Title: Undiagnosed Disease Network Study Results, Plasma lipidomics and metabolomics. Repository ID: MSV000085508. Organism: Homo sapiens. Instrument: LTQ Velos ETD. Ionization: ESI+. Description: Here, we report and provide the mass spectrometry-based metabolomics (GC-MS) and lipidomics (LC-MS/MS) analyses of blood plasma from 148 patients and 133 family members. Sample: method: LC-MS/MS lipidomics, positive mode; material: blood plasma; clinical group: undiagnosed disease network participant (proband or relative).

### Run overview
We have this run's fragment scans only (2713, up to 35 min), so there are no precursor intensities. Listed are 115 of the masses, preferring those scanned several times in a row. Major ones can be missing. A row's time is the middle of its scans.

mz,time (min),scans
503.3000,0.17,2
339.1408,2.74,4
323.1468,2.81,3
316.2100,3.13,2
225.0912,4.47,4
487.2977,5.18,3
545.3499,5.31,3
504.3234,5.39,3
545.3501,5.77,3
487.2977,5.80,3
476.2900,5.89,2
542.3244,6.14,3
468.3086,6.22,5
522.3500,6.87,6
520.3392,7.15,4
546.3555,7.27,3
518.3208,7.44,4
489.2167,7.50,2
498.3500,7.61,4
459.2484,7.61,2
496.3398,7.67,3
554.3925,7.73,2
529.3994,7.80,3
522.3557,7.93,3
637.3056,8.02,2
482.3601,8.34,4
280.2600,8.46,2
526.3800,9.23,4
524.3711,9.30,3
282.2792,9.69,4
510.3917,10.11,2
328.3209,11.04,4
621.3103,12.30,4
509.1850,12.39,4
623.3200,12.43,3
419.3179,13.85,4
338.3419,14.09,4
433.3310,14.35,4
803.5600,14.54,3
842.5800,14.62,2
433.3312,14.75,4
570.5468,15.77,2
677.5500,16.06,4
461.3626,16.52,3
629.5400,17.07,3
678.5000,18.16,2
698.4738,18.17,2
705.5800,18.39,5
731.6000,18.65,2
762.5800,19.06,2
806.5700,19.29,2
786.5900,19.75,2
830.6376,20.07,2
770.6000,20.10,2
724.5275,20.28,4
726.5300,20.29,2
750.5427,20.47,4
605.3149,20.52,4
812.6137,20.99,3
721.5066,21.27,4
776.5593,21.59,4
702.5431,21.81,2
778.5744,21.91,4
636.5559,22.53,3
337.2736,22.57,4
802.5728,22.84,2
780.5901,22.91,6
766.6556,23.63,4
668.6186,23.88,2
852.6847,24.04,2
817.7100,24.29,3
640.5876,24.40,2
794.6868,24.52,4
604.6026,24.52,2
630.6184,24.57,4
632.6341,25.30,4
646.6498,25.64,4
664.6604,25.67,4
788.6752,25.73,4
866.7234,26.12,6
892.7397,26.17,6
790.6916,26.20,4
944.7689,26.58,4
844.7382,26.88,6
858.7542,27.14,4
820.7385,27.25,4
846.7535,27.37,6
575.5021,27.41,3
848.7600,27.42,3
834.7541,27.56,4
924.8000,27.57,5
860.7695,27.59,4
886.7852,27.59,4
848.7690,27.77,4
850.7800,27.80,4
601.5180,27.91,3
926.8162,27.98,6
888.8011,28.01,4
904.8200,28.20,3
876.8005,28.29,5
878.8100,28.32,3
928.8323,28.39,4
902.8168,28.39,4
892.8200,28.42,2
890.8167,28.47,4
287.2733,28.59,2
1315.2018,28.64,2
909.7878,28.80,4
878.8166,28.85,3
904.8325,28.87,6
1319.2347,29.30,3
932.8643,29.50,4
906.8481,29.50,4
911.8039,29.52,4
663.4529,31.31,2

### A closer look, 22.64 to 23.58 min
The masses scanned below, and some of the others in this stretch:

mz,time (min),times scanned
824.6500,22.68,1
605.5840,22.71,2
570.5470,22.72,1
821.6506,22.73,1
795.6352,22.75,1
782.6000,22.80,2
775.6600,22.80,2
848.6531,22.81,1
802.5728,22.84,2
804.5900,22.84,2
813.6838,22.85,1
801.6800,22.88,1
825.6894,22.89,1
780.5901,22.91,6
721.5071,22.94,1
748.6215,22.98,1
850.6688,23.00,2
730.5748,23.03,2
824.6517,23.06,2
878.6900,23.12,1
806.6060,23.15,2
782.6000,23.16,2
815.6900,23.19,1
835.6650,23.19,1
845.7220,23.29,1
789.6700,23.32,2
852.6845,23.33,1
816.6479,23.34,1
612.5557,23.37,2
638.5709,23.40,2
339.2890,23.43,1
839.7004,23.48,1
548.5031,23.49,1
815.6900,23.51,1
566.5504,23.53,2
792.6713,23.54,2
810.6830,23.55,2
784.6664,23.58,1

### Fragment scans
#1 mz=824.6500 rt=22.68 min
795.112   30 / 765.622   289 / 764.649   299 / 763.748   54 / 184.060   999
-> Ion C48H91NO7P+, likely [M+H]+ of C48H90NO7P; structure open. A better scan would help confirm this.
Peaks:
- m/z 184.060 C8H10NO4+

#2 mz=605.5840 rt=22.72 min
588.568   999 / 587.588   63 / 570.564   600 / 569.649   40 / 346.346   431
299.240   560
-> Likely inorganic or metal-containing ion. A better scan would help confirm this.

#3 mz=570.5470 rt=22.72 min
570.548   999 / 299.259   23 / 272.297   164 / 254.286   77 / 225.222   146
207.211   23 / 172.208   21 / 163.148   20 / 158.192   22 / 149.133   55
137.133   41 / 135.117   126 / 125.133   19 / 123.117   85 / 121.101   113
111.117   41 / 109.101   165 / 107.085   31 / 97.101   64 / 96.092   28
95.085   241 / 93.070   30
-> By mass alone: 163.148 C12H19+, 149.133 C11H17+, 137.133 C10H17+, 135.117 C10H15+, 125.133 C9H17+, 123.117 C9H15+, 121.101 C9H13+, 111.117 C8H15+, 109.101 C8H13+, 107.085 C8H11+, 97.101 C7H13+, 95.085 C7H11+, 93.070 C7H9+.

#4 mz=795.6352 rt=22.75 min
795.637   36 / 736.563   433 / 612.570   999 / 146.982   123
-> Ion C44H89N2NaO6P+, likely [M+Na]+ of C44H89N2O6P; structure open.
Peaks:
- m/z 146.982 C2H5NaO4P+
- m/z 736.563 C41H80NNaO6P+ (C3H9N lost)
- m/z 795.637 C44H89N2NaO6P+ precursor

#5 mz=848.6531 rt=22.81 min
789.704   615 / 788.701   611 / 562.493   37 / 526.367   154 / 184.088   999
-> Ion C50H91NO7P+, likely [M+H]+ of C50H90NO7P; structure open.

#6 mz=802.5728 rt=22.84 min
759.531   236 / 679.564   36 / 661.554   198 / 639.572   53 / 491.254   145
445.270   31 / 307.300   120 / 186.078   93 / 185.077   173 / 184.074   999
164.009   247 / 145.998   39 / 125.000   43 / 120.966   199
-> Tentative composition C45H82NNaO7P+. Class: Glycerophospholipids. This ion alone may not settle the call.
Peaks:
- m/z 164.009 C2H8NNaO4P+
- m/z 307.300 C21H39O+
- m/z 491.254 C25H41NaO6P+
- m/z 639.572 C43H75O3+
- m/z 759.531 C43H77NaO7P+ (C2H5N lost)

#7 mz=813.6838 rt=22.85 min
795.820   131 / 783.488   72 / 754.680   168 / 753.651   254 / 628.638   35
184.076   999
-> Likely the lipid SM 42:2;O2 (C47H93N2O6P, [M+H]+).
Peaks:
- m/z 184.076 C12H10NO+
- m/z 753.651 C46H90O5P+ (CH4N2O lost)

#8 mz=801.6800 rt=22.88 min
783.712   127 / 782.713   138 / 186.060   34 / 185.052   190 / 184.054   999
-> Tentative composition C46H94N2O6P+. This ion alone may not settle the call. Much of the strong signal is not assigned to this ion.

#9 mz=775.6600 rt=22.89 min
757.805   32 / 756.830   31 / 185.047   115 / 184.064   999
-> A weak lead: SM 39:1;O2, C44H89N2O6P, [M+H]+. The selected precursor is its M+2 isotope peak.

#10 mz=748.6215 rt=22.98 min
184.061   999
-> Tentative composition C42H87NO7P+.
Peaks:
- m/z 184.061 C8H10NO4+

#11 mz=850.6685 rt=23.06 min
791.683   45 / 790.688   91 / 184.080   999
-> Tentative composition C50H93NO7P+. A better scan would help confirm this.

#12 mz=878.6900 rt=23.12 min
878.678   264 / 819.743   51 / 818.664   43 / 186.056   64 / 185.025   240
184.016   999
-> A weak lead: PC O-44:6, C52H94NO7P, [M+H]+. The selected precursor is its M+2 isotope peak.

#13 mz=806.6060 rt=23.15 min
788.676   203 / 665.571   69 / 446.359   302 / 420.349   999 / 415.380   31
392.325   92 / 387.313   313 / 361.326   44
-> Composition C47H85NO7P+; not identified further. A better scan would help confirm this.

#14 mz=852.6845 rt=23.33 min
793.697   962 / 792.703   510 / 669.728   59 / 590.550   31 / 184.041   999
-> Tentative composition C50H95NO7P+. A better scan would help confirm this.

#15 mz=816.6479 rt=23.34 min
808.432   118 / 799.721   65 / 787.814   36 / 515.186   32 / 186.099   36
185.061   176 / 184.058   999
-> Tentative composition C46H91NO8P+. A better scan would help confirm this.

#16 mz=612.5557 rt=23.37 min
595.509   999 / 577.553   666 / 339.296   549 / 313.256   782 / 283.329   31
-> Composition C37H74NO5+; not identified further. A better scan would help confirm this. Much of the strong signal is not assigned to this ion.

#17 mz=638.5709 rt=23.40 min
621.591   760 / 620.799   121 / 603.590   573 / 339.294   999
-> Composition C39H76NO5+; not identified further. A better scan would help confirm this. Much of the strong signal is not assigned to this ion.

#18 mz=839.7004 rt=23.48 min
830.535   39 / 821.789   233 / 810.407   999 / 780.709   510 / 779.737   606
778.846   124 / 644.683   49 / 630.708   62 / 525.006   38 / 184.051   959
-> Tentative composition C49H96N2O6P+. A better scan would help confirm this.

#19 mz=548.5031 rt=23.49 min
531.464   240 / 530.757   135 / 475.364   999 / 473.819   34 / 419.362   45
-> Composition C35H66NO3+; not identified further. A better scan would help confirm this. Much of the strong signal is not assigned to this ion.

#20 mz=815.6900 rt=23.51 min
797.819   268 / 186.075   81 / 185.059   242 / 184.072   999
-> Tentative composition C47H94N2O6P+. The selected precursor is its M+2 isotope peak.

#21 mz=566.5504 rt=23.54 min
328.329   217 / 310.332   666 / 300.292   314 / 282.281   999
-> Tentative composition C36H72NO3+. A better scan would help confirm this.

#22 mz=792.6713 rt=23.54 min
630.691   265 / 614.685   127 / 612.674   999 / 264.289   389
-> Composition C48H90NO7+; not identified further. A better scan would help confirm this.

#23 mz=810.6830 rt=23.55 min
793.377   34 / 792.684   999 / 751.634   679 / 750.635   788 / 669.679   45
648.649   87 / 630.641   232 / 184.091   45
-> Tentative composition C48H92NO8+. A better scan would help confirm this.
Peaks:
- m/z 750.635 C46H86O7+•
- m/z 751.634 C45H85NO7+•

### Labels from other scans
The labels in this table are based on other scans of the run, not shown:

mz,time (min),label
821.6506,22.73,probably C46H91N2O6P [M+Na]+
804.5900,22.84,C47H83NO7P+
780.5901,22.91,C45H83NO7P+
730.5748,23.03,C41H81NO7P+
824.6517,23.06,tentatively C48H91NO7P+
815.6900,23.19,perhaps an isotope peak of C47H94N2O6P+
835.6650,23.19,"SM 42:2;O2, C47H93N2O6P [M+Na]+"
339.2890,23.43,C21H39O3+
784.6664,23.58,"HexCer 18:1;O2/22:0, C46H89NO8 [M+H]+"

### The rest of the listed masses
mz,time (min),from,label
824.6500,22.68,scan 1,probably C48H90NO7P [M+H]+
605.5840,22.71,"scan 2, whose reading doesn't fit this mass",unlabelled
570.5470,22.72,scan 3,unlabelled
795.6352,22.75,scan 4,probably C44H89N2O6P [M+Na]+
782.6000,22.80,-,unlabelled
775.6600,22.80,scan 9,perhaps an isotope peak of C44H90N2O6P+
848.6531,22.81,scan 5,probably C50H90NO7P [M+H]+
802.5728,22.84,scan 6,tentatively C45H82NNaO7P+
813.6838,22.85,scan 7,"likely SM 42:2;O2, C47H93N2O6P [M+H]+"
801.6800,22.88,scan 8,tentatively C46H94N2O6P+ (the spectrum may be mixed)
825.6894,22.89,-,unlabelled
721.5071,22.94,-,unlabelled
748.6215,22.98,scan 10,tentatively C42H87NO7P+
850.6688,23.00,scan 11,tentatively C50H93NO7P+
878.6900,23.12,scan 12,perhaps an isotope peak of C52H95NO7P+
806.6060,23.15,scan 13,probably C47H85NO7P+
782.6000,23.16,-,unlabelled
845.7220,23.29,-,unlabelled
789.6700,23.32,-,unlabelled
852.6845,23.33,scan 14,tentatively C50H95NO7P+
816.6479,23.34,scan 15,tentatively C46H91NO8P+
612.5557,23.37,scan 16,probably C37H74NO5+ (the spectrum may be mixed)
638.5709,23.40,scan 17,probably C39H76NO5+ (the spectrum may be mixed)
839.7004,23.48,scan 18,tentatively C49H96N2O6P+
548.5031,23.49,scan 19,probably C35H66NO3+ (the spectrum may be mixed)
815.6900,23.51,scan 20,perhaps an isotope peak of C47H94N2O6P+
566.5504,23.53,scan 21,tentatively C36H72NO3+
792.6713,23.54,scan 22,probably C48H90NO7+
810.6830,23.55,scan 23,tentatively C48H92NO8+